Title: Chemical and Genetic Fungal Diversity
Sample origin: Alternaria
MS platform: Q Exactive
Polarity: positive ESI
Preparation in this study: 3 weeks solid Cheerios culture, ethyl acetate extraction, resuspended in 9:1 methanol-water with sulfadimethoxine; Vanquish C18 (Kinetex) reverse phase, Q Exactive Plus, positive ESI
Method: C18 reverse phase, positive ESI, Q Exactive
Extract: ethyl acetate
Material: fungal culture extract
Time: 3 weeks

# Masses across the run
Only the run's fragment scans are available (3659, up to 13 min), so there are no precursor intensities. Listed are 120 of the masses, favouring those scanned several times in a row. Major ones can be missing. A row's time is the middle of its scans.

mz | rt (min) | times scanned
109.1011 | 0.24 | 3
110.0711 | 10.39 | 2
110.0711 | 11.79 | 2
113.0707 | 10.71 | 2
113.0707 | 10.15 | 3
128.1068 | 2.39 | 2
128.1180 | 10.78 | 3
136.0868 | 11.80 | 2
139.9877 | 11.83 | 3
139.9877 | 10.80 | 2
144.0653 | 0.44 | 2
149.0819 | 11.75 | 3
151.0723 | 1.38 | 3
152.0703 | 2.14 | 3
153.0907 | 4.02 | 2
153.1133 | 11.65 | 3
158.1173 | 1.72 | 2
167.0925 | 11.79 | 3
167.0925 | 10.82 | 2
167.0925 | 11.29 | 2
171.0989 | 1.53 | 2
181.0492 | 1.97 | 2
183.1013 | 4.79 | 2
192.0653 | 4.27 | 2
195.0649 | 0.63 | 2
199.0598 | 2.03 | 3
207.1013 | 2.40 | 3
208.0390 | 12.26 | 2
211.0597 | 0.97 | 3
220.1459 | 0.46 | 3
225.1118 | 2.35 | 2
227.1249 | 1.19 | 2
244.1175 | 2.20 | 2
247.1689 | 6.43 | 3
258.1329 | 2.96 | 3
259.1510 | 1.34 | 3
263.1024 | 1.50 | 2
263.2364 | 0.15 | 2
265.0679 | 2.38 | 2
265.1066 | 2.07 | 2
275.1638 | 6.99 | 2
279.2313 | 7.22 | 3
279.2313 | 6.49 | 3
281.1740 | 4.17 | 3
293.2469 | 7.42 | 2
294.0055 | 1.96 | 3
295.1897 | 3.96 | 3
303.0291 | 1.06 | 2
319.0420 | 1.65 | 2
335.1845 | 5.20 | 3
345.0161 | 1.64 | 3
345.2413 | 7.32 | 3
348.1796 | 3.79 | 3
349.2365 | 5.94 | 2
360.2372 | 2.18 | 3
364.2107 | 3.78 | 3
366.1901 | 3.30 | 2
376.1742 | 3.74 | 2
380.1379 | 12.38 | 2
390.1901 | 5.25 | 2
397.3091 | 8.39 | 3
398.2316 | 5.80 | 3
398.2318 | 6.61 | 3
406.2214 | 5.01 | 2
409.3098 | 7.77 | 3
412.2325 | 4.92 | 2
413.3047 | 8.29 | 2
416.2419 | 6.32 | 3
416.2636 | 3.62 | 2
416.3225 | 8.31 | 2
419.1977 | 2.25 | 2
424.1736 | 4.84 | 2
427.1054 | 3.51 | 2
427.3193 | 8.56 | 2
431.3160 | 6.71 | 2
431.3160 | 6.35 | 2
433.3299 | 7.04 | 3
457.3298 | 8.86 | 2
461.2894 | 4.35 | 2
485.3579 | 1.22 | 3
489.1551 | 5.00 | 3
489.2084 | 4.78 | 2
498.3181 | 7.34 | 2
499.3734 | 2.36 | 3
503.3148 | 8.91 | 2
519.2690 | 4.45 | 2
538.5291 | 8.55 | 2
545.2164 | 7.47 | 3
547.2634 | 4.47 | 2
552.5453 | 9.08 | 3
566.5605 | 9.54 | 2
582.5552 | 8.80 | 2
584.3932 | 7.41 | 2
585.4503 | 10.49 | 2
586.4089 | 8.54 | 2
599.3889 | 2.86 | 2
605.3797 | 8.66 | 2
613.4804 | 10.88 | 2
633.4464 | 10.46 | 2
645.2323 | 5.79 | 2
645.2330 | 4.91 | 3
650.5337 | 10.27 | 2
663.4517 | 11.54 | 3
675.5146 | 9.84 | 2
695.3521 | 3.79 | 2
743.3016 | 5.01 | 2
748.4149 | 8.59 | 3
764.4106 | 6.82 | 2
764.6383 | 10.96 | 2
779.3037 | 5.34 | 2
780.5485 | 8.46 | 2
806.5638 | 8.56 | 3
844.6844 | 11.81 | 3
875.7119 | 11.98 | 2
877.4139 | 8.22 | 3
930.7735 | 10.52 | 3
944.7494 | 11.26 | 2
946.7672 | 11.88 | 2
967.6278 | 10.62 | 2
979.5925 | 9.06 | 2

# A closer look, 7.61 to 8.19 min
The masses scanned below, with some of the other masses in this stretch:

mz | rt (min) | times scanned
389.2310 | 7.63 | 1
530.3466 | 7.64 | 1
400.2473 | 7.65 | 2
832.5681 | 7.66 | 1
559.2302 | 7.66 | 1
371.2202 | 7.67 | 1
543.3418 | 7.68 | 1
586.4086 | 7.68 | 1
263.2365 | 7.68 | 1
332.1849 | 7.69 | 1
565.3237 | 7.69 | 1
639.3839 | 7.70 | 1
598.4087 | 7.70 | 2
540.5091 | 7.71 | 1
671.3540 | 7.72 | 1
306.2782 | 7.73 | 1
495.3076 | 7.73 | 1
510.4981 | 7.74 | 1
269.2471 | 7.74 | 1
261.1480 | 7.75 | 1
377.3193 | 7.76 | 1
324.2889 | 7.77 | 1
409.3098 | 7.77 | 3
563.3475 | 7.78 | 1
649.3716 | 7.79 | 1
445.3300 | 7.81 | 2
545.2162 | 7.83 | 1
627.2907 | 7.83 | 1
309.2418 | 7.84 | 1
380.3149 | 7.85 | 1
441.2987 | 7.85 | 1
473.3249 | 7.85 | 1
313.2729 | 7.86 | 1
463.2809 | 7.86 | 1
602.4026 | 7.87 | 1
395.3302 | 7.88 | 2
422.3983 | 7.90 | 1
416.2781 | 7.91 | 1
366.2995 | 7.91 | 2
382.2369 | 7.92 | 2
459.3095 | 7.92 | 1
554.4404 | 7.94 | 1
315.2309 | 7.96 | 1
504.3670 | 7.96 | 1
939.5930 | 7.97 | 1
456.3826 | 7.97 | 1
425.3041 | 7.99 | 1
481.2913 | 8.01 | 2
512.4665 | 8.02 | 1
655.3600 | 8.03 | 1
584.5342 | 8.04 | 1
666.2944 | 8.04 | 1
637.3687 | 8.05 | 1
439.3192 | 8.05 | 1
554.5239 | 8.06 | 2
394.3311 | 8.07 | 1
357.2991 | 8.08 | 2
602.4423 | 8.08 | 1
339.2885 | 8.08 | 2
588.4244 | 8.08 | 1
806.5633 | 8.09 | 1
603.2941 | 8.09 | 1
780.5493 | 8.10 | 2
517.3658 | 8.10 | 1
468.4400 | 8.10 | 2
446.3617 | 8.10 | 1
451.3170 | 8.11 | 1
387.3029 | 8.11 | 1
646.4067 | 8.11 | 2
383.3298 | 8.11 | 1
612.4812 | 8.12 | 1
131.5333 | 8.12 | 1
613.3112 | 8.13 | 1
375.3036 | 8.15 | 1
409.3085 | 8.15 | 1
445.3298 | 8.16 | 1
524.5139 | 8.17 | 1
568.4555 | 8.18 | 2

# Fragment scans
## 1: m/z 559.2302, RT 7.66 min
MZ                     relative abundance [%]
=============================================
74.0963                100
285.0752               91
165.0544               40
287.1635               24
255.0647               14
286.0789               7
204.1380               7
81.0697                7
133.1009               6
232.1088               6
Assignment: Small ions: 81.0697 C6H9+, 74.0963 C4H12N+. No formula scored well. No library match.

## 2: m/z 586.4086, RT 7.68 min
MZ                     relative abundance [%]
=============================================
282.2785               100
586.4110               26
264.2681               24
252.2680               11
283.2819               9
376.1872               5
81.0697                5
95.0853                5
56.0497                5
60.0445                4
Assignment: Composition C35H56NO6+; not identified further.
Annotated peaks:
  56.0497 = C3H6N+
  81.0697 = C6H9+
  95.0853 = C7H11+
  252.2680 = C17H34N+
  264.2681 = C18H34N+
  282.2785 = C18H36NO+
  586.4110 = C35H56NO6+ (precursor)

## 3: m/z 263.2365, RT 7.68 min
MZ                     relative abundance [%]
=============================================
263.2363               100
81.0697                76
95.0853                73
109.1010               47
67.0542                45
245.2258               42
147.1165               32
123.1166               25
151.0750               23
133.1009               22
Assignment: Composition C18H31O+; not identified further. Class: Fatty Acyls.
Annotated peaks:
  67.0542 = C5H7+
  81.0697 = C6H9+
  95.0853 = C7H11+
  109.1010 = C8H13+
  123.1166 = C9H15+
  147.1165 = C11H15+
  245.2258 = C18H29+
  263.2363 = C18H31O+ (precursor)

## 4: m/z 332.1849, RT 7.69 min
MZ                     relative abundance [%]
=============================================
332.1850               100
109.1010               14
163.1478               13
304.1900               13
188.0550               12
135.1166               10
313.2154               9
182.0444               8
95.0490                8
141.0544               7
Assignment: Composition C19H26NO4+; not identified further.
Annotated peaks:
  95.0490 = C6H7O+
  109.1010 = C8H13+
  135.1166 = C10H15+
  141.0544 = C7H9O3+
  163.1478 = C12H19+
  182.0444 = C8H8NO4+
  304.1900 = C18H26NO3+
  332.1850 = C19H26NO4+ (precursor)

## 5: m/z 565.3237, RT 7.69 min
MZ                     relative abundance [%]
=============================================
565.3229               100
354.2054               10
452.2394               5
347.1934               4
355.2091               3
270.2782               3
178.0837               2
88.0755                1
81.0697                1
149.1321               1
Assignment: Small ions: 149.1321 C11H17+, 88.0755 C4H10NO+, 81.0697 C6H9+. No formula scored well. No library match.

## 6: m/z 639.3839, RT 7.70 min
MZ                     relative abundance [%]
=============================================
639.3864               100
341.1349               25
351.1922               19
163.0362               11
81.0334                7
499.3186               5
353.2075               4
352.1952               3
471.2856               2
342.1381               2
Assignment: Ion formula probably C36H56NaO8+. This scan alone may not settle the call.
Annotated peaks:
  81.0334 = C5H5O+
  163.0362 = C7H8NaO3+
  341.1349 = C18H22NaO5+
  351.1922 = C21H28NaO3+
  353.2075 = C21H30NaO3+
  499.3186 = C34H43O3+
  639.3864 = C36H56NaO8+ (precursor)

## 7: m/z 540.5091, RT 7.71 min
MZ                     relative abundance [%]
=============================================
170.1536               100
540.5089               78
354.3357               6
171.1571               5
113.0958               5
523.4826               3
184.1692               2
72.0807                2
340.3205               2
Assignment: Ion formula probably C32H66N3O3+.
Annotated peaks:
  113.0958 = C7H13O+
  170.1536 = C10H20NO+
  354.3357 = C22H44NO2+
  540.5089 = C32H66N3O3+ (precursor)

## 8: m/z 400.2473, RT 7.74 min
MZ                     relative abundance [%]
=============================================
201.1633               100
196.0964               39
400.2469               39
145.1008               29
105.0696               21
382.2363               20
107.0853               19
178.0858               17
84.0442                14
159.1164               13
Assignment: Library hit: Altersetin; C24H33NO4; [M+H]+; CC=CC=CC1C=CC2CC(C)CCC2C1(C)C(O)=C1C(=O)C(C(C)O)N=C1O. The isomer CC=CC=CC1C=CC2CC(C)CCC2C1(C)C(=O)c1c(O)[nH]c(C(C)O)c1O fits about as well. (Organoheterocyclic compounds > Pyrrolines).
Annotated peaks:
  84.0442 = C4H6NO+
  105.0696 = C8H9+
  107.0853 = C8H11+
  145.1008 = C11H13+
  159.1164 = C12H15+
  178.0858 = C10H12NO2+
  196.0964 = C10H14NO3+
  201.1633 = C15H21+
  382.2363 = C24H32NO3+
  400.2469 = C24H34NO4+ (precursor)

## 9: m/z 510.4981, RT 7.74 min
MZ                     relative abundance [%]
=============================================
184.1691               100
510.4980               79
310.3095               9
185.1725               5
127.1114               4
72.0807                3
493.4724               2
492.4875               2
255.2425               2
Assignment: C31H64N3O2+; most likely C31H63N3O2 as [M+H]+. No structure assigned. Class: Fatty Acyls.
Annotated peaks:
  127.1114 = C8H15O+
  184.1691 = C11H22NO+
  310.3095 = C20H40NO+
  510.4980 = C31H64N3O2+ (precursor)
Chance of each structure for C31H63N3O2 [M+H]+:
  CCCCCCCCCCCCCCCC(=O)NCCCCNCCCNC(=O)CCCCCCC (in silico), p=0.20
  not listed, p=0.80

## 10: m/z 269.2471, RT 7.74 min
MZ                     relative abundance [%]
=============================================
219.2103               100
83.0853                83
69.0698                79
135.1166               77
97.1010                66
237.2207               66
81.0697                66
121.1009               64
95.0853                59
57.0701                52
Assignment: Composition C17H33O2+; not identified further. Class: Fatty Acyls.
Annotated peaks:
  57.0701 = C4H9+
  69.0698 = C5H9+
  81.0697 = C6H9+
  83.0853 = C6H11+
  95.0853 = C7H11+
  97.1010 = C7H13+
  121.1009 = C9H13+
  135.1166 = C10H15+
  219.2103 = C16H27+
  237.2207 = C16H29O+
Chance of each structure for C17H34O3 [M+H-H2O]+:
  methyl 7-hydroxyhexadecanoate, CCCCCCCCCC(O)CCCCCC(=O)OC, p=0.07
  methyl 10-hydroxyhexadecanoate, CCCCCCC(O)CCCCCCCCC(=O)OC, p=0.07
  methyl 8-hydroxyhexadecanoate, CCCCCCCCC(O)CCCCCCC(=O)OC, p=0.06
  methyl 6-hydroxyhexadecanoate, CCCCCCCCCCC(O)CCCCC(=O)OC, p=0.05
  methyl 9-hydroxyhexadecanoate, CCCCCCCC(O)CCCCCCCC(=O)OC, p=0.03
  not listed, p=0.72

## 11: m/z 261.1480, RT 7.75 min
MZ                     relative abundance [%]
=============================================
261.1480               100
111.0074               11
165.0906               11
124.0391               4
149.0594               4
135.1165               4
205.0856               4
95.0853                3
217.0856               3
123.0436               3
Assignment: C16H21O3+; most likely C16H20O3 as [M+H]+. No structure assigned.
Annotated peaks:
  95.0853 = C7H11+
  111.0074 = C5H3O3+
  123.0436 = C7H7O2+
  135.1165 = C10H15+
  149.0594 = C9H9O2+
  165.0906 = C10H13O2+
  205.0856 = C12H13O3+
  217.0856 = C13H13O3+
  261.1480 = C16H21O3+ (precursor)
Chance of each structure for C16H20O3 [M+H]+:
  CC1C=CC2CCCCC2C1c1cc(O)cc(=O)o1, p=0.09
  CC=CC=CCCCCC=Cc1cc(O)cc(=O)o1 (in silico), p=0.05
  not listed, p=0.86

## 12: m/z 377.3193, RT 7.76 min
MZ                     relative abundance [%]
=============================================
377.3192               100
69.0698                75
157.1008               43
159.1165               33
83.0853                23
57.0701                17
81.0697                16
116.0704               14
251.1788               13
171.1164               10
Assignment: Precursor ion composition C28H41+; no structure assigned.
Annotated peaks:
  57.0701 = C4H9+
  69.0698 = C5H9+
  81.0697 = C6H9+
  83.0853 = C6H11+
  157.1008 = C12H13+
  159.1165 = C12H15+
  171.1164 = C13H15+
  251.1788 = C19H23+
  377.3192 = C28H41+ (precursor)

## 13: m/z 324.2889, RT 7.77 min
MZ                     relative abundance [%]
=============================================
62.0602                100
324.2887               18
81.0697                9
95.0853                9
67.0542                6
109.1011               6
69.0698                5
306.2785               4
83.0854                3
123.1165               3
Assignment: Lipid NAE 18:2 (C20H37NO2, [M+H]+); chains and positions are not fixed.
Annotated peaks:
  62.0602 = C2H8NO+
  67.0542 = C5H7+
  69.0698 = C5H9+
  81.0697 = C6H9+
  95.0853 = C7H11+
  109.1011 = C8H13+
  306.2785 = C20H36NO+
  324.2887 = C20H38NO2+ (precursor)

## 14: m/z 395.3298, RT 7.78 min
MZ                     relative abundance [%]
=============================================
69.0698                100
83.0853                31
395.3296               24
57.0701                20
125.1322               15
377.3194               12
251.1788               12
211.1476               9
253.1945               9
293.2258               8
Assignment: Composition C28H43O+; not identified further. Class: Steroids and steroid derivatives.
Annotated peaks:
  57.0701 = C4H9+
  69.0698 = C5H9+
  83.0853 = C6H11+
  125.1322 = C9H17+
  211.1476 = C16H19+
  251.1788 = C19H23+
  253.1945 = C19H25+
  293.2258 = C22H29+
  377.3194 = C28H41+
  395.3296 = C28H43O+ (precursor)

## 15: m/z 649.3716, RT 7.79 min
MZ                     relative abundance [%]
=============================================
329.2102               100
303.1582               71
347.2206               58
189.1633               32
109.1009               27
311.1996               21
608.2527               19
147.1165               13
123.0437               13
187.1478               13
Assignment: Candidate ion formulas, none certain: C39H53O8+ 0.73. Top candidate: [M+H]+ of C39H52O8. Assuming C39H53O8+: assigned product ions: 347.2206 C21H31O4+, 329.2102 C21H29O3+, 311.1996 C21H27O2+, 303.1582 C18H23O4+, 189.1633 C14H21+, 187.1478 C14H19+, 147.1165 C11H15+, 123.0437 C7H7O2+, 109.1009 C8H13+. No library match.

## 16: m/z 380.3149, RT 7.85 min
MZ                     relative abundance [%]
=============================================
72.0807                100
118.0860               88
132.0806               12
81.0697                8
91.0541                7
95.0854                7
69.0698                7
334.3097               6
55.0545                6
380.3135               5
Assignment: C23H42NO3+; most likely C23H41NO3 as [M+H]+. No structure assigned. Class: Carboxylic acids and derivatives.
Annotated peaks:
  55.0545 = C4H7+
  69.0698 = C5H9+
  72.0807 = C4H10N+
  81.0697 = C6H9+
  91.0541 = C7H7+
  95.0854 = C7H11+
  118.0860 = C5H12NO2+
  132.0806 = C9H10N+
  334.3097 = C22H40NO+
  380.3135 = C23H42NO3+ (precursor)

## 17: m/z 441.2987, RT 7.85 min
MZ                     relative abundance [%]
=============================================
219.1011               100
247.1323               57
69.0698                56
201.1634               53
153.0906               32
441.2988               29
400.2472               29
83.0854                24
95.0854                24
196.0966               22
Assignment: Composition C28H41O4+; not identified further.
Annotated peaks:
  69.0698 = C5H9+
  83.0854 = C6H11+
  95.0854 = C7H11+
  153.0906 = C9H13O2+
  201.1634 = C15H21+
  219.1011 = C13H15O3+
  247.1323 = C15H19O3+
  441.2988 = C28H41O4+ (precursor)

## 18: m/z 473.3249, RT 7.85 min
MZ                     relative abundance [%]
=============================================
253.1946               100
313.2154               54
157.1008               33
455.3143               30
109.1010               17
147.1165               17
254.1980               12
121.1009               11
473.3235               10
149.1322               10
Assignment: Composition C29H45O5+; not identified further.
Annotated peaks:
  109.1010 = C8H13+
  121.1009 = C9H13+
  147.1165 = C11H15+
  149.1322 = C11H17+
  157.1008 = C12H13+
  253.1946 = C19H25+
  313.2154 = C21H29O2+
  455.3143 = C29H43O4+
  473.3235 = C29H45O5+ (precursor)

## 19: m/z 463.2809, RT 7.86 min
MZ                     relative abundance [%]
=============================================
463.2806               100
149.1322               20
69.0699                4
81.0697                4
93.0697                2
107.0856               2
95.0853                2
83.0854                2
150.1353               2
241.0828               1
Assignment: Composition C28H40NaO4+; not identified further. Another ion of the same compound would help confirm this.
Annotated peaks:
  69.0699 = C5H9+
  81.0697 = C6H9+
  83.0854 = C6H11+
  93.0697 = C7H9+
  95.0853 = C7H11+
  107.0856 = C8H11+
  149.1322 = C11H17+
  241.0828 = C13H14NaO3+
  463.2806 = C28H40NaO4+ (precursor)

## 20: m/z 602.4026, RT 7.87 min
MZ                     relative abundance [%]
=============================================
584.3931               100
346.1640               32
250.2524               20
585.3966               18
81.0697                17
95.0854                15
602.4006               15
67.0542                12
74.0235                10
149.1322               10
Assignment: Ion formula probably C35H56NO7+.
Annotated peaks:
  67.0542 = C5H7+
  74.0235 = C2H4NO2+
  81.0697 = C6H9+
  95.0854 = C7H11+
  149.1322 = C11H17+
  250.2524 = C17H32N+
  346.1640 = C19H24NO5+
  584.3931 = C35H54NO6+
  602.4006 = C35H56NO7+ (precursor)

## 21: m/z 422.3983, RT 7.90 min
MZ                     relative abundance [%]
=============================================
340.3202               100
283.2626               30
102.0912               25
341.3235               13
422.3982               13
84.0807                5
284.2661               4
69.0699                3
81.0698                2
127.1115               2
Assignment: Composition C27H52NO2+; not identified further.
Annotated peaks:
  84.0807 = C5H10N+
  102.0912 = C5H12NO+
  283.2626 = C18H35O2+
  340.3202 = C21H42NO2+
  422.3982 = C27H52NO2+ (precursor)

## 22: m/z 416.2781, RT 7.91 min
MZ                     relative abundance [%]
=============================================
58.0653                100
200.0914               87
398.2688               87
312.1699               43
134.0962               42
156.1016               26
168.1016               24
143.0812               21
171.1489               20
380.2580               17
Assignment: C25H38NO4+; most likely C25H37NO4 as [M+H]+. No structure assigned.
Annotated peaks:
  58.0653 = C3H8N+
  134.0962 = C9H12N+
  156.1016 = C8H14NO2+
  168.1016 = C9H14NO2+
  200.0914 = C9H14NO4+
  380.2580 = C25H34NO2+
  398.2688 = C25H36NO3+
Chance of each structure for C25H37NO4 [M+H]+:
  CC1CC(C)C2C(C=CC(C3(C)OC3C)C2C(=O)C2=C(O)C(C(C)C)N(C)C2=O)C1, p=0.27
  not listed, p=0.73

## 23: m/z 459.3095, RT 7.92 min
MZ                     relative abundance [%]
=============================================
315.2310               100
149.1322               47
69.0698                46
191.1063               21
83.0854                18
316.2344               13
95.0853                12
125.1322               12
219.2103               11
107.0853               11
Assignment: Composition C28H43O5+; not identified further. Class: Prenol lipids.
Annotated peaks:
  69.0698 = C5H9+
  83.0854 = C6H11+
  95.0853 = C7H11+
  107.0853 = C8H11+
  125.1322 = C9H17+
  149.1322 = C11H17+
  191.1063 = C12H15O2+
  219.2103 = C16H27+
  315.2310 = C21H31O2+

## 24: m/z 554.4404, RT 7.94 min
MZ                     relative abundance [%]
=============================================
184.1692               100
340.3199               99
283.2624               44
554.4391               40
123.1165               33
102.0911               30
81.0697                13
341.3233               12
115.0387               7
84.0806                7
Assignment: Composition C32H60NO6+; not identified further. Class: Fatty Acyls.
Annotated peaks:
  81.0697 = C6H9+
  84.0806 = C5H10N+
  102.0911 = C5H12NO+
  115.0387 = C5H7O3+
  123.1165 = C9H15+
  184.1692 = C11H22NO+
  283.2624 = C18H35O2+
  340.3199 = C21H42NO2+
  554.4391 = C32H60NO6+ (precursor)

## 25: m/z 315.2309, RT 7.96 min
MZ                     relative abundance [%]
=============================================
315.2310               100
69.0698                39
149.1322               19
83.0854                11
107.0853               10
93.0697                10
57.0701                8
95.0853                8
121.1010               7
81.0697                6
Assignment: Composition C21H31O2+; not identified further.
Annotated peaks:
  57.0701 = C4H9+
  69.0698 = C5H9+
  81.0697 = C6H9+
  83.0854 = C6H11+
  93.0697 = C7H9+
  95.0853 = C7H11+
  107.0853 = C8H11+
  121.1010 = C9H13+
  149.1322 = C11H17+
  315.2310 = C21H31O2+ (precursor)

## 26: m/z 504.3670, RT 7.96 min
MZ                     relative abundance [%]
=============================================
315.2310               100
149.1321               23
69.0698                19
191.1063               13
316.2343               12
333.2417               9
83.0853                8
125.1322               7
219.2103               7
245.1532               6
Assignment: Composition C30H50NO5+; not identified further.
Annotated peaks:
  69.0698 = C5H9+
  83.0853 = C6H11+
  125.1322 = C9H17+
  149.1321 = C11H17+
  191.1063 = C12H15O2+
  219.2103 = C16H27+
  245.1532 = C16H21O2+
  315.2310 = C21H31O2+
  333.2417 = C21H33O3+

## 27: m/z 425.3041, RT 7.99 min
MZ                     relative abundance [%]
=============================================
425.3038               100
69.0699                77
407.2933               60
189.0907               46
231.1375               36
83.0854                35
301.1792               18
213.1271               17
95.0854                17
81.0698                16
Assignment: Composition C28H41O3+; not identified further.
Annotated peaks:
  69.0699 = C5H9+
  81.0698 = C6H9+
  83.0854 = C6H11+
  95.0854 = C7H11+
  189.0907 = C12H13O2+
  213.1271 = C15H17O+
  231.1375 = C15H19O2+
  301.1792 = C19H25O3+
  407.2933 = C28H39O2+
  425.3038 = C28H41O3+ (precursor)

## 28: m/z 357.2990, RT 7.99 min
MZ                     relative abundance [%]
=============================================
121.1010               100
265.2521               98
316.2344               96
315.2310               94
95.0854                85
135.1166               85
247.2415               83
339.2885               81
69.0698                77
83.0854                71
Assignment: C21H41O4+; most likely C21H40O4 as [M+H]+. No structure assigned. Class: Glycerolipids.
Annotated peaks:
  69.0698 = C5H9+
  83.0854 = C6H11+
  95.0854 = C7H11+
  121.1010 = C9H13+
  135.1166 = C10H15+
  247.2415 = C18H31+
  265.2521 = C18H33O+
  339.2885 = C21H39O3+

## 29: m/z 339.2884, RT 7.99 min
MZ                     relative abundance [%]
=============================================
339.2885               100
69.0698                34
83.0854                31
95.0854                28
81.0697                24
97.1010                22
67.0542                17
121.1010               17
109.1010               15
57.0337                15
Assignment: Appears at about the same time as scan 28, and the two masses fit one molecule, C21H40O4, as [M+H]+ there and [M+H-H2O]+ here. So this ion is probably C21H39O3+.
Annotated peaks:
  57.0337 = C3H5O+
  67.0542 = C5H7+
  69.0698 = C5H9+
  81.0697 = C6H9+
  83.0854 = C6H11+
  95.0854 = C7H11+
  97.1010 = C7H13+
  109.1010 = C8H13+
  121.1010 = C9H13+
  339.2885 = C21H39O3+ (precursor)

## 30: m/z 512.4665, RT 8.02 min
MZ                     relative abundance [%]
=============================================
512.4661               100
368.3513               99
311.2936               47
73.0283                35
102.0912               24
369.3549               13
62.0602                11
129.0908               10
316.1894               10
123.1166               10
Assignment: Composition C31H62NO4+; not identified further. Class: Fatty Acyls.
Annotated peaks:
  62.0602 = C2H8NO+
  73.0283 = C3H5O2+
  102.0912 = C5H12NO+
  123.1166 = C9H15+
  129.0908 = C7H13O2+
  311.2936 = C20H39O2+
  368.3513 = C23H46NO2+
  512.4661 = C31H62NO4+ (precursor)

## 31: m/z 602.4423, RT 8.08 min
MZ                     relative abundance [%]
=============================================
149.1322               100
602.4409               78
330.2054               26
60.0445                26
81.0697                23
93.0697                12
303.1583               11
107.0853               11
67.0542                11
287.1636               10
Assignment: Small ions: 149.1322 C11H17+, 107.0853 C8H11+, 93.0697 C7H9+, 81.0697 C6H9+, 67.0542 C5H7+, 60.0445 C2H6NO+. No formula scored well. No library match.

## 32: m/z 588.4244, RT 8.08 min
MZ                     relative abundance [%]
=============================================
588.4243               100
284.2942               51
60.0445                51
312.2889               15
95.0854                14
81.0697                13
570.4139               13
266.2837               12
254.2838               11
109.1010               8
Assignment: Ion formula probably C35H58NO6+.
Annotated peaks:
  60.0445 = C2H6NO+
  81.0697 = C6H9+
  95.0854 = C7H11+
  109.1010 = C8H13+
  254.2838 = C17H36N+
  266.2837 = C18H36N+
  284.2942 = C18H38NO+
  312.2889 = C19H38NO2+
  570.4139 = C35H56NO5+
  588.4243 = C35H58NO6+ (precursor)

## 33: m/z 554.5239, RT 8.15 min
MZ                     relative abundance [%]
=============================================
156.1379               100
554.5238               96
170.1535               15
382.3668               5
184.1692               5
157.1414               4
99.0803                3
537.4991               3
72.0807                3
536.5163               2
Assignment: Formula C33H67N3O3 ([M+H]+), rings plus double bonds: 2. No structure assigned.
Annotated peaks:
  156.1379 = C9H18NO+
  170.1535 = C10H20NO+
  184.1692 = C11H22NO+
  382.3668 = C24H48NO2+
  554.5238 = C33H68N3O3+ (precursor)

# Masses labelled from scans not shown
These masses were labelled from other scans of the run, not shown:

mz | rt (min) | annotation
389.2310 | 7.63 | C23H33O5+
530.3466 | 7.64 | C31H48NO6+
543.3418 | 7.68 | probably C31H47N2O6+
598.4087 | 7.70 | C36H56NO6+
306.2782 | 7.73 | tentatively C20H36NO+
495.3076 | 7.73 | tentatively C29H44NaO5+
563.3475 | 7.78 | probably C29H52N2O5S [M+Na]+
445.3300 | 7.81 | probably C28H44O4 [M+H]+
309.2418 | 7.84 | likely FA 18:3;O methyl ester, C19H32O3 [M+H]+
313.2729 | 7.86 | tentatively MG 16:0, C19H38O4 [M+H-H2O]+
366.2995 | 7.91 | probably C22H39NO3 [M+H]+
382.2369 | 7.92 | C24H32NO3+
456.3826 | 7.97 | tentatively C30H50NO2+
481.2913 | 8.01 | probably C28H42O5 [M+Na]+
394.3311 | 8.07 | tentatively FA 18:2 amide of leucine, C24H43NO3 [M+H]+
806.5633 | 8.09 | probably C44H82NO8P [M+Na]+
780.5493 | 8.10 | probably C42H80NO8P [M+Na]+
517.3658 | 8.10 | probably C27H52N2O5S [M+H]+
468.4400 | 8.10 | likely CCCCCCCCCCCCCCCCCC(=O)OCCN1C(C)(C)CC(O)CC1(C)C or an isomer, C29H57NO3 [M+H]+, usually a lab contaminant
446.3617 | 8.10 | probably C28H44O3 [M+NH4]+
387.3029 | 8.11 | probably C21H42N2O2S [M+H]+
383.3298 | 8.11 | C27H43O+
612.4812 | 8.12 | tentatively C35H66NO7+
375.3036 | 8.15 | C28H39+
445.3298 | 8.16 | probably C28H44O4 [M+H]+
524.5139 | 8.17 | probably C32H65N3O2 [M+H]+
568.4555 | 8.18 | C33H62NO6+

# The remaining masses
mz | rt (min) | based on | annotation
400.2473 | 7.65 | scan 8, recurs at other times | putatively Altersetin or an isomer, C24H33NO4 [M+H]+ (perhaps background, or a peak's tail)
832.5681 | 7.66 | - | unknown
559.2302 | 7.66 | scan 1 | unknown
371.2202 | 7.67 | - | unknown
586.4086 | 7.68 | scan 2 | C35H56NO6+
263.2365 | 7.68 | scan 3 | C18H31O+
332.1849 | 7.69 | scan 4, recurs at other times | C19H26NO4+ (perhaps background, or a peak's tail)
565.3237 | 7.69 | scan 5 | unknown
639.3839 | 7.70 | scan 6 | tentatively C36H56NaO8+
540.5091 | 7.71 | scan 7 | tentatively C32H66N3O3+
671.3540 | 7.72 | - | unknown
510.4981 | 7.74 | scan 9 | probably C31H63N3O2 [M+H]+
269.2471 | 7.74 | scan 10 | C17H33O2+
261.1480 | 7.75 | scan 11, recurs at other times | probably C16H20O3 [M+H]+ (perhaps background, or a peak's tail)
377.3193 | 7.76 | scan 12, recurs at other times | C28H41+ (perhaps background, or a peak's tail)
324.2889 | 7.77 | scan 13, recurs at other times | NAE 18:2, C20H37NO2 [M+H]+ (perhaps background, or a peak's tail)
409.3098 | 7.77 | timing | probably [M+H-2H2O]+ of the molecule that gives 445.3300 (C28H44O4)
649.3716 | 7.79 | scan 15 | unknown
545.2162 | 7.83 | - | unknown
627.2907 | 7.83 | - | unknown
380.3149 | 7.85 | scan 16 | probably C23H41NO3 [M+H]+
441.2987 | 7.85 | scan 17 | C28H41O4+
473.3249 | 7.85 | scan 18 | C29H45O5+
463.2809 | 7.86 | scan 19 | probably C28H40NaO4+
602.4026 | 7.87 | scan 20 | tentatively C35H56NO7+
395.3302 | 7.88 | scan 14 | C28H43O+
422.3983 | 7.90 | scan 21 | C27H52NO2+
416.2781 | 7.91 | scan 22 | probably C25H37NO4 [M+H]+
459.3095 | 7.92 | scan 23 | C28H43O5+
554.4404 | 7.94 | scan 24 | C32H60NO6+
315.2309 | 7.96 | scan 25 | C21H31O2+
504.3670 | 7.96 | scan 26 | C30H50NO5+
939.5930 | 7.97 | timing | probably [2M+Na]+ of the molecule that gives 481.2913 (C28H42O5)
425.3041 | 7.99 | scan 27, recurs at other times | C28H41O3+ (perhaps background, or a peak's tail)
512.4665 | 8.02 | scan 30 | C31H62NO4+
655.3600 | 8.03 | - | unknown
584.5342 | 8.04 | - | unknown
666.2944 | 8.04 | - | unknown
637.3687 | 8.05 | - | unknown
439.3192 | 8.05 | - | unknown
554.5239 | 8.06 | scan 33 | probably C33H67N3O3 [M+H]+
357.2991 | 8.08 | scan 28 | probably C21H40O4 [M+H]+
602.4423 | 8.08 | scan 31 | unknown
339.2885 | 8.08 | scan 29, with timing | probably [M+H-H2O]+ of the molecule that gives 357.2991 (C21H40O4)
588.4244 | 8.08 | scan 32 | tentatively C35H58NO6+
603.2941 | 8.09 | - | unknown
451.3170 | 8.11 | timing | probably [M+Na]+ of the molecule that gives 446.3617 (C28H44O3)
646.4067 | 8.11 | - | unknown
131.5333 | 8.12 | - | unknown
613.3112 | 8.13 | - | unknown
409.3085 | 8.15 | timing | probably [M+H-2H2O]+ of the molecule that gives 445.3298 (C28H44O4)

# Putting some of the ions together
- At 7.81 min, 2 masses probably come from one molecule, C28H44O4: 445.3300 [M+H]+ and 409.3098 [M+H-2H2O]+.
- At 8.01 min, 2 masses probably come from one molecule, C28H42O5: 481.2913 [M+Na]+ and 939.5930 [2M+Na]+.
- At 8.08 min, 2 masses probably come from one molecule, C21H40O4: 357.2991 [M+H]+ and 339.2885 [M+H-H2O]+.
- At 8.10 min, 2 masses probably come from one molecule, C28H44O3: 446.3617 [M+NH4]+ and 451.3170 [M+Na]+.
- At 8.16 min, 2 masses probably come from one molecule, C28H44O4: 445.3298 [M+H]+ and 409.3085 [M+H-2H2O]+.